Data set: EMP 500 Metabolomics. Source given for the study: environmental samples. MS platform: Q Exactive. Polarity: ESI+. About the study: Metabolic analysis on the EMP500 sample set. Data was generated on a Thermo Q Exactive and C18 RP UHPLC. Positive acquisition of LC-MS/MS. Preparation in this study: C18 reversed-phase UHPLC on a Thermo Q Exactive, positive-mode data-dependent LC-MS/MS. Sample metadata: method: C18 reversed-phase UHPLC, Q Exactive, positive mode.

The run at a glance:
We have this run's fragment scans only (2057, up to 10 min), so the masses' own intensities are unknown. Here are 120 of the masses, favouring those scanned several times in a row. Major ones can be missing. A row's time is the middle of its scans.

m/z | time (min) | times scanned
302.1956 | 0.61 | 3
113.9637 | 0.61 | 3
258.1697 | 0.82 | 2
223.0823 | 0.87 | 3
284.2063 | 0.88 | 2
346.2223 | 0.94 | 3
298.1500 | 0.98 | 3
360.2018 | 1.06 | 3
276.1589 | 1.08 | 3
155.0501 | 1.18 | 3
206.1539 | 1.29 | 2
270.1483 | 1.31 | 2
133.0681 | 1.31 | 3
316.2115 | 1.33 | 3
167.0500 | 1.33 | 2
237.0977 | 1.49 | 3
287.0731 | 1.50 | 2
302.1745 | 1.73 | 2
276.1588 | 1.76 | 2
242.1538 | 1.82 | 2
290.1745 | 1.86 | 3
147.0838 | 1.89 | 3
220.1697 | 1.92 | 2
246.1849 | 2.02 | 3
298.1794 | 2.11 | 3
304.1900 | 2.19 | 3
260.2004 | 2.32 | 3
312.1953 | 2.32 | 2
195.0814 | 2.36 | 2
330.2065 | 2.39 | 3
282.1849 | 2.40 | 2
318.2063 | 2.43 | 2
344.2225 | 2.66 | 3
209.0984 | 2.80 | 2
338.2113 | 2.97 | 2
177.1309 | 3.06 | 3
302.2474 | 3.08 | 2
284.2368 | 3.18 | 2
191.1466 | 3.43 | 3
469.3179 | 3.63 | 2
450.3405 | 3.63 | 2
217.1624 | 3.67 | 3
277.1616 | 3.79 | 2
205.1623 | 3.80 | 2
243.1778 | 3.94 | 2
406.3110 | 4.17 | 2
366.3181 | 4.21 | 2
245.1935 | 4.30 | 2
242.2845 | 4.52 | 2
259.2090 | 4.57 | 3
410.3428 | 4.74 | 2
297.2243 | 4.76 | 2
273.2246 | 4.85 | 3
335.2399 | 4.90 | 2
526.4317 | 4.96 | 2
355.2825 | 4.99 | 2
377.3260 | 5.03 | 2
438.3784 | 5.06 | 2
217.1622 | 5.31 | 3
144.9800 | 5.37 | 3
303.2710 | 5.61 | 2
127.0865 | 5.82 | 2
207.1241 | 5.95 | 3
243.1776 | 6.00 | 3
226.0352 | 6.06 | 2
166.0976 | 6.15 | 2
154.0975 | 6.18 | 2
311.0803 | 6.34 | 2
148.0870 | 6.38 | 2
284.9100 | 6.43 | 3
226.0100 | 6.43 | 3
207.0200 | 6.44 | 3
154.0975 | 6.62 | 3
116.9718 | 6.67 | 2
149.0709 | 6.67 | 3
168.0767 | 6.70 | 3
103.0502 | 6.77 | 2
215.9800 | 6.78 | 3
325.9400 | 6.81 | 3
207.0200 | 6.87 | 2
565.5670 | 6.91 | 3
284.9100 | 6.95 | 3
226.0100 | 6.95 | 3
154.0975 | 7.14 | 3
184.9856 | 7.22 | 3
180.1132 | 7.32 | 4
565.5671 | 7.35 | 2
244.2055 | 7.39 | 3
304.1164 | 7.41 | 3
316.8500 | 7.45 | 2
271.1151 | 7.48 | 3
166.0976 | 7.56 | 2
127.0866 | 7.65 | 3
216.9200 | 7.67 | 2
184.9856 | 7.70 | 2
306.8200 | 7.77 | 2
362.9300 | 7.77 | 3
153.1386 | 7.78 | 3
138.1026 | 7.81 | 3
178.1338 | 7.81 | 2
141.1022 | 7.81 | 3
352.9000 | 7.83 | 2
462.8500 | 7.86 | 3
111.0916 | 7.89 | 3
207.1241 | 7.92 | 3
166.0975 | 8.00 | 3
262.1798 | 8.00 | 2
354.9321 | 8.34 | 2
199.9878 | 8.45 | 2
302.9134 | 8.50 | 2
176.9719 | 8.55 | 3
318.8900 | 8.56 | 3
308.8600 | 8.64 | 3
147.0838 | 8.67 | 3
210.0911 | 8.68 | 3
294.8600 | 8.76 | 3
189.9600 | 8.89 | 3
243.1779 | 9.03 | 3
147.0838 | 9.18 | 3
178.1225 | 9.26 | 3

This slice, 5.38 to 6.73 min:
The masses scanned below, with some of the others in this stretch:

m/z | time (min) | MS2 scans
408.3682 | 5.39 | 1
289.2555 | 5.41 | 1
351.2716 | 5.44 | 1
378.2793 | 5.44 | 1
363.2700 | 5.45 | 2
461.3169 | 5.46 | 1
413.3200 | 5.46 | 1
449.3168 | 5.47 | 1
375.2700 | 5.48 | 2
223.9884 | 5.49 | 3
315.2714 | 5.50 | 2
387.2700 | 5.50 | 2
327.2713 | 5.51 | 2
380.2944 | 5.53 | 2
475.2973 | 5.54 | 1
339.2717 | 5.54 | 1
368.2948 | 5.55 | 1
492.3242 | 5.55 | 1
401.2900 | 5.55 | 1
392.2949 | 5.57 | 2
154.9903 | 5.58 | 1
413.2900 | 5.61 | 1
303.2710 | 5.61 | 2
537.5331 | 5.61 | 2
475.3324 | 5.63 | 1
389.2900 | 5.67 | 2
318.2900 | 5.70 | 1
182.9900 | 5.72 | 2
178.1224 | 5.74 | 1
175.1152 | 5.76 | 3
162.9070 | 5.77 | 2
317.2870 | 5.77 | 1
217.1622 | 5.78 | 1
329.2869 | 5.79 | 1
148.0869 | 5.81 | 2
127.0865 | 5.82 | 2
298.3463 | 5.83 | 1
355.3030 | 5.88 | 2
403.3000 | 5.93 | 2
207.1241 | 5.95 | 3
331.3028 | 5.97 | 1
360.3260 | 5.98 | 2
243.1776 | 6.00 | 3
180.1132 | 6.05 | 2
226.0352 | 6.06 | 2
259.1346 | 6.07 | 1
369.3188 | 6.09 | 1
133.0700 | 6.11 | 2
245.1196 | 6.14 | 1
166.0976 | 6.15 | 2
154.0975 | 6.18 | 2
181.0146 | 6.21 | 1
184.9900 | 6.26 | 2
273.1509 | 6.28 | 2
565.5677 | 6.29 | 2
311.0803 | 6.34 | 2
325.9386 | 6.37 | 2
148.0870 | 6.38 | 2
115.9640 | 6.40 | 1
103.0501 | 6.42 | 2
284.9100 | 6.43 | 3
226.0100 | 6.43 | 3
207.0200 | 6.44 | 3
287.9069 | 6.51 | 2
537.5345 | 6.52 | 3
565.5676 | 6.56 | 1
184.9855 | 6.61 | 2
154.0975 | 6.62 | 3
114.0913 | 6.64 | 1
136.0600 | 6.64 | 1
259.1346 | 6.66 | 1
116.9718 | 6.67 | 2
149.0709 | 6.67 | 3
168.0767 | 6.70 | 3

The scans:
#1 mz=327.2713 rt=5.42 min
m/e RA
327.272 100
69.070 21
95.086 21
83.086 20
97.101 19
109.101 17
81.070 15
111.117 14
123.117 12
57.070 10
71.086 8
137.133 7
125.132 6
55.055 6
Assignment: Low-mass fragments fit 137.133 C10H17+, 125.132 C9H17+, 123.117 C9H15+, 111.117 C8H15+, 109.101 C8H13+, 97.101 C7H13+, 95.086 C7H11+, 83.086 C6H11+, 81.070 C6H9+, 71.086 C5H11+, 69.070 C5H9+, 57.070 C4H9+, 55.055 C4H7+. Formula candidates: C20H39OS+ 0.31. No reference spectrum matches.

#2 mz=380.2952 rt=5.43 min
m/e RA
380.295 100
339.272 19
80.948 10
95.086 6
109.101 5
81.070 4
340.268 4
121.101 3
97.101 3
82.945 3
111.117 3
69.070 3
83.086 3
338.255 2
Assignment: Low-mass fragments fit 121.101 C9H13+, 111.117 C8H15+, 109.101 C8H13+, 97.101 C7H13+, 95.086 C7H11+, 83.086 C6H11+, 81.070 C6H9+, 69.070 C5H9+. Formula: undetermined. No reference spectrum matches.

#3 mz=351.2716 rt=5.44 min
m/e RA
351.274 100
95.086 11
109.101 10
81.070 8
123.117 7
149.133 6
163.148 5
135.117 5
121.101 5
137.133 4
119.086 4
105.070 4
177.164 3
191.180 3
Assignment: Low-mass fragments fit 163.148 C12H19+, 149.133 C11H17+, 137.133 C10H17+, 135.117 C10H15+, 123.117 C9H15+, 121.101 C9H13+, 119.086 C9H11+, 109.101 C8H13+, 105.070 C8H9+, 95.086 C7H11+, 81.070 C6H9+. Formula candidates: C22H39OS+ 0.36. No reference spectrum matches.

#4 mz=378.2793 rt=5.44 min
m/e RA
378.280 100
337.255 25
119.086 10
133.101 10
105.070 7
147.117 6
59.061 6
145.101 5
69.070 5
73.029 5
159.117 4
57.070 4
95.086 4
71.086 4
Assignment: C26H36NO+ fits the precursor's mass; [M+H]+ of C26H35NO. Structure not assigned.
Assigned peaks: 57.070 C4H9+; 69.070 C5H9+; 71.086 C5H11+; 95.086 C7H11+; 105.070 C8H9+; 119.086 C9H11+; 133.101 C10H13+; 145.101 C11H13+; 147.117 C11H15+; 159.117 C12H15+; 337.255 C24H33O+; 378.280 precursor

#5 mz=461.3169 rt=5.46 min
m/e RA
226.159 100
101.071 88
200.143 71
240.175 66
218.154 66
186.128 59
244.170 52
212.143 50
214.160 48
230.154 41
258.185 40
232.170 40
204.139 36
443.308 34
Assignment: Neutral losses: H2O to 443.308. Formula candidates: C30H41N2O2+ 0.57. Top candidate: [M+H]+ of C30H40N2O2. If C30H41N2O2+: peaks explained: 443.308 C30H39N2O+, 258.185 C17H24NO+, 244.170 C16H22NO+, 240.175 C17H22N+, 232.170 C15H22NO+, 230.154 C15H20NO+, 226.159 C16H20N+, 218.154 C14H20NO+, 214.160 C15H20N+, 212.143 C15H18N+, 204.139 C13H18NO+, 200.143 C14H18N+, 186.128 C13H16N+, 101.071 C4H9N2O+. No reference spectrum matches.

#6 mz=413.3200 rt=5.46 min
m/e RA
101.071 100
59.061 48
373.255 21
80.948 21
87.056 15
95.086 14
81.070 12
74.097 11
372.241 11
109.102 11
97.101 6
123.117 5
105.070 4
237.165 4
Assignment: Low-mass fragments fit 109.102 C8H13+, 101.071 C4H9N2O+, 97.101 C7H13+, 95.086 C7H11+, 87.056 C3H7N2O+, 81.070 C6H9+, 74.097 C4H12N+, 59.061 C2H7N2+. Formula: undetermined. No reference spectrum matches.

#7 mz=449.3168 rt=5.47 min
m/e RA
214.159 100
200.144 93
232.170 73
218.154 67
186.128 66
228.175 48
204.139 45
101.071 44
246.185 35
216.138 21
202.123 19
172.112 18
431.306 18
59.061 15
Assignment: Ion C29H41N2O2+, likely [M+H]+ of C29H40N2O2; structure open. (p = 0.76).
Assigned peaks: 59.061 C2H7N2+; 101.071 C4H9N2O+; 172.112 C12H14N+; 186.128 C13H16N+; 200.144 C14H18N+; 202.123 C13H16NO+; 204.139 C13H18NO+; 214.159 C15H20N+; 216.138 C14H18NO+; 218.154 C14H20NO+; 228.175 C16H22N+; 232.170 C15H22NO+; 246.185 C16H24NO+; 431.306 C29H39N2O+

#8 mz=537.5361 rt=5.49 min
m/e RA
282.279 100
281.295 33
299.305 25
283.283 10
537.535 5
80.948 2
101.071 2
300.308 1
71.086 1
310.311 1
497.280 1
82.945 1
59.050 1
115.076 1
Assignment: Tentatively N-[2-(hexadecanoylamino)ethyl]hexadecanamide, CCCCCCCCCCCCCCCC(=O)NCCNC(=O)CCCCCCCCCCCCCCC or a related isomer (C34H68N2O2, [M+H]+). (p = 0.68). Class: Fatty Acyls.
Assigned peaks: 281.295 C18H37N2+; 282.279 C18H36NO+; 299.305 C18H39N2O+; 537.535 precursor

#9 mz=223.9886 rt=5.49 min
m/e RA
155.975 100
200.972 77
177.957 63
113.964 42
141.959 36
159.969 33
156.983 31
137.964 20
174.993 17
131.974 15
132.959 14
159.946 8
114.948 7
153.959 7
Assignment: Likely inorganic or metal-containing ion. (p = 0.80)

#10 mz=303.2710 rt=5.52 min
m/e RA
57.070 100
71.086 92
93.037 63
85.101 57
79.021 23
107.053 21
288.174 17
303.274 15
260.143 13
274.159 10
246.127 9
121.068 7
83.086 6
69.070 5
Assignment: Best ion formula, uncertain: C18H39OS+. (p = 0.53).
Assigned peaks: 57.070 C4H9+; 69.070 C5H9+; 71.086 C5H11+; 79.021 C2H7OS+; 83.086 C6H11+; 85.101 C6H13+; 93.037 C3H9OS+; 107.053 C4H11OS+; 121.068 C5H13OS+; 303.274 precursor

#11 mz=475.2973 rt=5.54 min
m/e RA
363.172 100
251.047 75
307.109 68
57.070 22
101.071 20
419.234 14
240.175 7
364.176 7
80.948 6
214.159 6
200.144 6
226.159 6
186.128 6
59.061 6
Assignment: [M+H]+ of C28H43O4P; best candidate, uncertain: bis(2,4-ditert-butylphenyl) hydrogen phosphate, CC(C)(C)c1ccc(OP(=O)(O)Oc2ccc(C(C)(C)C)cc2C(C)(C)C)c(C(C)(C)C)c1. (p = 0.68). Class: Organic phosphoric acids and derivatives.
Possible structures for C28H43O4P [M+H]+ (probability): bis(2,4-ditert-butylphenyl) hydrogen phosphate, CC(C)(C)c1ccc(OP(=O)(O)Oc2ccc(C(C)(C)C)cc2C(C)(C)C)c(C(C)(C)C)c1 0.68; not listed 0.32
Assigned peaks: 57.070 C4H9+; 251.047 C12H12O4P+; 307.109 C16H20O4P+; 363.172 C20H28O4P+; 419.234 C24H36O4P+

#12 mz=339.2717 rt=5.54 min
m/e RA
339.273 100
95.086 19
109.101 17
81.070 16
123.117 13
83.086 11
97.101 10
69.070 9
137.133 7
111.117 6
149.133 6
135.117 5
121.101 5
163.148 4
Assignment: Formula candidates: C21H39OS+ 0.79. If C21H39OS+: assigned ions: 163.148 C12H19+, 149.133 C11H17+, 137.133 C10H17+, 135.117 C10H15+, 123.117 C9H15+, 121.101 C9H13+, 111.117 C8H15+, 109.101 C8H13+, 97.101 C7H13+, 95.086 C7H11+, 83.086 C6H11+, 81.070 C6H9+, 69.070 C5H9+. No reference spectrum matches.

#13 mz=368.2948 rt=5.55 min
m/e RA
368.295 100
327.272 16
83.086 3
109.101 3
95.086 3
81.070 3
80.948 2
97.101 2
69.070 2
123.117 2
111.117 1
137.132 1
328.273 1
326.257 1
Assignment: Best ion formula, uncertain: C25H38NO+.

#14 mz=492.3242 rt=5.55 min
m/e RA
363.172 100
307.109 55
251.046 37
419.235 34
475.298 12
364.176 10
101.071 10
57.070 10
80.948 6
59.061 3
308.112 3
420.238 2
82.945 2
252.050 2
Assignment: Appears at about the same time as scan 11, and together they fit one molecule, C28H43O4P, as [M+H]+ there and [M+NH4]+ here. [M+NH4]+ of C28H43O4P; best candidate, uncertain: bis(2,4-ditert-butylphenyl) hydrogen phosphate, CC(C)(C)c1ccc(OP(=O)(O)Oc2ccc(C(C)(C)C)cc2C(C)(C)C)c(C(C)(C)C)c1. (p = 0.64). Class: Organic phosphoric acids and derivatives.
Possible structures for C28H43O4P [M+NH4]+ (probability): bis(2,4-ditert-butylphenyl) hydrogen phosphate, CC(C)(C)c1ccc(OP(=O)(O)Oc2ccc(C(C)(C)C)cc2C(C)(C)C)c(C(C)(C)C)c1 0.64; bis(2,6-ditert-butylphenyl) hydrogen phosphate, CC(C)(C)c1cccc(C(C)(C)C)c1OP(=O)(O)Oc1c(C(C)(C)C)cccc1C(C)(C)C 0.04; bis(3,5-ditert-butylphenyl) hydrogen phosphate, CC(C)(C)c1cc(OP(=O)(O)Oc2cc(C(C)(C)C)cc(C(C)(C)C)c2)cc(C(C)(C)C)c1 0.03; not listed 0.29
Assigned peaks: 57.070 C4H9+; 251.046 C12H12O4P+; 307.109 C16H20O4P+; 363.172 C20H28O4P+; 419.235 C24H36O4P+; 475.298 C28H44O4P+

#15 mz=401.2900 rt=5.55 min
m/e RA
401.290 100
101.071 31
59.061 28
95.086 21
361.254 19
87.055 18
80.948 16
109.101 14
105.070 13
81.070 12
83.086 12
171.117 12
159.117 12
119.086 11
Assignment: Ion C22H41O6+, likely [M+H]+ of C22H40O6; structure open. A better scan would help confirm this. (p = 0.92).
Assigned peaks: 81.070 C6H9+; 83.086 C6H11+; 95.086 C7H11+; 105.070 C8H9+; 109.101 C8H13+; 119.086 C9H11+; 159.117 C12H15+; 171.117 C13H15+; 401.290 precursor

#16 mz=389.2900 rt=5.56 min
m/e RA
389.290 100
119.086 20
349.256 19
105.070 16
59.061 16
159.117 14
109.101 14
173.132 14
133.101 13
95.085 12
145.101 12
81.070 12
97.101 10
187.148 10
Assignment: Low-mass fragments fit 173.132 C13H17+, 159.117 C12H15+, 145.101 C11H13+, 133.101 C10H13+, 119.086 C9H11+, 109.101 C8H13+, 105.070 C8H9+, 97.101 C7H13+, 95.085 C7H11+, 81.070 C6H9+, 59.061 C2H7N2+. Formula: undetermined. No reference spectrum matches.

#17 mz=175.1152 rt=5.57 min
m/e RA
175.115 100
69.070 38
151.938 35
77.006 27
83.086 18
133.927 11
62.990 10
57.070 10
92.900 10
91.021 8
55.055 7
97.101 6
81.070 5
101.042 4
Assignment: Best ion formula, uncertain: C9H19OS+. (p = 0.55).
Possible structures for C9H18OS [M+H]+ (probability): CCCCCCCCC=S=O (in silico) 0.13; not listed 0.87
Assigned peaks: 55.055 C4H7+; 57.070 C4H9+; 62.990 CH3OS+; 69.070 C5H9+; 77.006 C2H5OS+; 81.070 C6H9+; 83.086 C6H11+; 91.021 C3H7OS+; 97.101 C7H13+; 101.042 C5H9S+; 175.115 precursor

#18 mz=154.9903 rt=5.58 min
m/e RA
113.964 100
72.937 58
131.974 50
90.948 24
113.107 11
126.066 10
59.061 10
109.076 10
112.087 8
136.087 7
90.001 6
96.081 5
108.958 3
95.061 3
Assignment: Likely inorganic or metal-containing ion. (p = 0.80)

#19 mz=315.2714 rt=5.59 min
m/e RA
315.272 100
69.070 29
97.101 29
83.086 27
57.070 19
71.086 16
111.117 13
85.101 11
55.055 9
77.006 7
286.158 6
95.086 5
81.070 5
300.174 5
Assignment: Low-mass fragments fit 111.117 C8H15+, 97.101 C7H13+, 95.086 C7H11+, 85.101 C6H13+, 83.086 C6H11+, 81.070 C6H9+, 71.086 C5H11+, 69.070 C5H9+, 57.070 C4H9+, 55.055 C4H7+. Formula candidates: C19H39OS+ 0.36. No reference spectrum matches.

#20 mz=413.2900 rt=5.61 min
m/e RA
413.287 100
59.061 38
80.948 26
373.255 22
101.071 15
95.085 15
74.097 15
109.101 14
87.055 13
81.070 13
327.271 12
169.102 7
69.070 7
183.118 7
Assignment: Best ion formula, uncertain: C23H41O6+. A better scan would help confirm this.

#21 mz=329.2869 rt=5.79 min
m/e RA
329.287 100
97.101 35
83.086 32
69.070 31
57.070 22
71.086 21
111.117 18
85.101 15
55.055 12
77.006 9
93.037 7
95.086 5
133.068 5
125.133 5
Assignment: Best formula C20H40OS as [M+H]+; not identified further.
Assigned peaks: 55.055 C4H7+; 57.070 C4H9+; 69.070 C5H9+; 71.086 C5H11+; 77.006 C2H5OS+; 83.086 C6H11+; 85.101 C6H13+; 93.037 C3H9OS+; 95.086 C7H11+; 97.101 C7H13+; 111.117 C8H15+; 125.133 C9H17+; 133.068 C6H13OS+; 329.287 precursor

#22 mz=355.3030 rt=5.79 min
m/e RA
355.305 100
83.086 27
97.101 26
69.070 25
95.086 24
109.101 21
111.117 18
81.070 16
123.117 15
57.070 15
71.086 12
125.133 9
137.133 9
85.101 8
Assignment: Level 4: C22H42OS | [M+H]+.
Assigned peaks: 57.070 C4H9+; 69.070 C5H9+; 71.086 C5H11+; 81.070 C6H9+; 83.086 C6H11+; 85.101 C6H13+; 95.086 C7H11+; 97.101 C7H13+; 109.101 C8H13+; 111.117 C8H15+; 123.117 C9H15+; 125.133 C9H17+; 137.133 C10H17+; 355.305 precursor

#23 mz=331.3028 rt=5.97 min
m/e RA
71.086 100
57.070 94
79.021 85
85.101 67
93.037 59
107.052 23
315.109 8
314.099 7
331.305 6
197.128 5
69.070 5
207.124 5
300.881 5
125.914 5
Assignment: Low-mass fragments fit 85.101 C6H13+, 71.086 C5H11+, 69.070 C5H9+, 57.070 C4H9+. Formula candidates: C20H43OS+ 0.39. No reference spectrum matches.

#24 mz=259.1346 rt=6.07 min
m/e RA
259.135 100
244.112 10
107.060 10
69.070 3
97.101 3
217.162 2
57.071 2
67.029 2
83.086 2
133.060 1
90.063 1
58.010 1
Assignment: Low-mass fragments fit 97.101 C7H13+, 83.086 C6H11+, 69.070 C5H9+, 57.071 C4H9+. Formula: undetermined. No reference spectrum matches.

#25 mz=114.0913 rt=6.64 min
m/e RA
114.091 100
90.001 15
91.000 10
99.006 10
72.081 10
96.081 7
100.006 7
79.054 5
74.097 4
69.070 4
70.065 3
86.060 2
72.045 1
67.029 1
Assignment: Ion C6H12NO+, likely [M+H]+ of C6H11NO; structure open.

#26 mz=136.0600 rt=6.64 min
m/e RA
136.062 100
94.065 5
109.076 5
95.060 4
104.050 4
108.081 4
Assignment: Best ion formula, uncertain: C4H10NO4+. A better scan would help confirm this.

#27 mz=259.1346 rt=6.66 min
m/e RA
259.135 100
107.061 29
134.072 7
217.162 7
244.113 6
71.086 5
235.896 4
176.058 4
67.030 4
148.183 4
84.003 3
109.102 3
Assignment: Low-mass fragments fit 109.102 C8H13+, 71.086 C5H11+, 67.030 C3H3N2+. Formula: undetermined. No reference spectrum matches.

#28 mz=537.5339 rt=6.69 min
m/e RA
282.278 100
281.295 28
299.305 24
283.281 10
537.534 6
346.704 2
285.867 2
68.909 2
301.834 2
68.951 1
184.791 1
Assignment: Tentatively N-[2-(hexadecanoylamino)ethyl]hexadecanamide, CCCCCCCCCCCCCCCC(=O)NCCNC(=O)CCCCCCCCCCCCCCC or a related isomer (C34H68N2O2, [M+H]+). (p = 0.68). Class: Fatty Acyls.
Assigned peaks: 281.295 C18H37N2+; 282.278 C18H36NO+; 299.305 C18H39N2O+; 537.534 precursor

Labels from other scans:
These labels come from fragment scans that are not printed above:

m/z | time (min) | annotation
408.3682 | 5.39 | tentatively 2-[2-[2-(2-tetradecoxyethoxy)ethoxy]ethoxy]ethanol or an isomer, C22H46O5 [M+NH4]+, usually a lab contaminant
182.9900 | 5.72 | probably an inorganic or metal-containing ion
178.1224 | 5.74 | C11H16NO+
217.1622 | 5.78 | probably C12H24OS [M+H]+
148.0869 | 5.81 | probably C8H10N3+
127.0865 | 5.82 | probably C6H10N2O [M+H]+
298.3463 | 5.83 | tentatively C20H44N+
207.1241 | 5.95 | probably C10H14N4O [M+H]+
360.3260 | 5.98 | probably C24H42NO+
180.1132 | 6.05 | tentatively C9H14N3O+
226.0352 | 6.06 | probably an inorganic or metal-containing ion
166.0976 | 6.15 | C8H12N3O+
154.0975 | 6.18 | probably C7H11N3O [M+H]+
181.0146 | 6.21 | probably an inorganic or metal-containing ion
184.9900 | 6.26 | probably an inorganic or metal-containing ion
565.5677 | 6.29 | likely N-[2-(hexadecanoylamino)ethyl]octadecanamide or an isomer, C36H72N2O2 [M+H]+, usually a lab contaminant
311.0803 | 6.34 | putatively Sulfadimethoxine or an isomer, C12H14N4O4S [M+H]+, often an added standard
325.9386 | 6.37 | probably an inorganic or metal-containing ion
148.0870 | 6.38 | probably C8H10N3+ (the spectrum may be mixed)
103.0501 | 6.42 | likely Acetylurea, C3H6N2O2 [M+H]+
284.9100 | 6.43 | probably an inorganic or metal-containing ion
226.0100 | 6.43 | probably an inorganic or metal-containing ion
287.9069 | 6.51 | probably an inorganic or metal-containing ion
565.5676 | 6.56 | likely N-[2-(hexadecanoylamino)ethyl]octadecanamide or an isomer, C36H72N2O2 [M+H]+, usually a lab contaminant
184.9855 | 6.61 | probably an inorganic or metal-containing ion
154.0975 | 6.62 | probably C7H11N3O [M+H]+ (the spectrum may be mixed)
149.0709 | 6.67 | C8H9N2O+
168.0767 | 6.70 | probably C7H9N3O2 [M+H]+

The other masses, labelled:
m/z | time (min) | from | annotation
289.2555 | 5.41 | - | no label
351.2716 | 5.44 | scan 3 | no label
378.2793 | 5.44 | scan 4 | probably C26H35NO [M+H]+
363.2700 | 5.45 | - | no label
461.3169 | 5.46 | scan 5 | no label
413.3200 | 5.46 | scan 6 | no label
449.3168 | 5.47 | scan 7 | probably C29H40N2O2 [M+H]+
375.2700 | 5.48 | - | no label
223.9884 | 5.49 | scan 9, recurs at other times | probably an inorganic or metal-containing ion (perhaps background, or a peak's tail)
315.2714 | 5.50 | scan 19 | no label
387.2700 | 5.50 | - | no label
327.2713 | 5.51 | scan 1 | no label
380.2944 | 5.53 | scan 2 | no label
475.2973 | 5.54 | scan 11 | tentatively bis(2,4-ditert-butylphenyl) hydrogen phosphate, C28H43O4P [M+H]+, usually a lab contaminant
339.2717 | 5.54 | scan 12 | no label
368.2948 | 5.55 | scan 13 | tentatively C25H38NO+
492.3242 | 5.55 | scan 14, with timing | probably [M+NH4]+ of the molecule that gives 475.2973 (C28H43O4P), usually a lab contaminant
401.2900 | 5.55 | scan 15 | probably C22H40O6 [M+H]+
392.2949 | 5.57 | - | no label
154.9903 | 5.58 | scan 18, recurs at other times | probably an inorganic or metal-containing ion (perhaps background, or a peak's tail)
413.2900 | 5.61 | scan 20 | tentatively C23H41O6+
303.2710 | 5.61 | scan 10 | tentatively C18H39OS+
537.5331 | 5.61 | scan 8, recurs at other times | tentatively N-[2-(hexadecanoylamino)ethyl]hexadecanamide or an isomer, C34H68N2O2 [M+H]+, usually a lab contaminant (perhaps background, or a peak's tail)
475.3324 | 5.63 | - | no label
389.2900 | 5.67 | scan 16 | no label
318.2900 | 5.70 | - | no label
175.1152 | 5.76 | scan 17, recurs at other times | tentatively C9H19OS+ (perhaps background, or a peak's tail)
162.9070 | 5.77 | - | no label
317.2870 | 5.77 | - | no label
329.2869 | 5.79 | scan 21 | probably C20H40OS [M+H]+
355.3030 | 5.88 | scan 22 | probably C22H42OS [M+H]+
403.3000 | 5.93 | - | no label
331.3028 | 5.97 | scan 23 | no label
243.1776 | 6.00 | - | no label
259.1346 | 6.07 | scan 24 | no label
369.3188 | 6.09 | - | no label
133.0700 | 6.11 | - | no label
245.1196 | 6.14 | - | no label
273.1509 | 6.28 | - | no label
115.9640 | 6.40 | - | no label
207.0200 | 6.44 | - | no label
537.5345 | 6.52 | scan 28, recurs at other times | tentatively N-[2-(hexadecanoylamino)ethyl]hexadecanamide or an isomer, C34H68N2O2 [M+H]+, usually a lab contaminant (perhaps background, or a peak's tail)
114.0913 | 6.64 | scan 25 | probably C6H11NO [M+H]+
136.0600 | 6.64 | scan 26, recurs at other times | tentatively C4H10NO4+ (perhaps background, or a peak's tail)
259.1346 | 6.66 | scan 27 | no label
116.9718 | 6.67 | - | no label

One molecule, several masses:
- At 5.54 min, 2 masses probably come from one molecule, tentatively bis(2,4-ditert-butylphenyl) hydrogen phosphate (C28H43O4P), usually a lab contaminant: 475.2973 [M+H]+ and 492.3242 [M+NH4]+.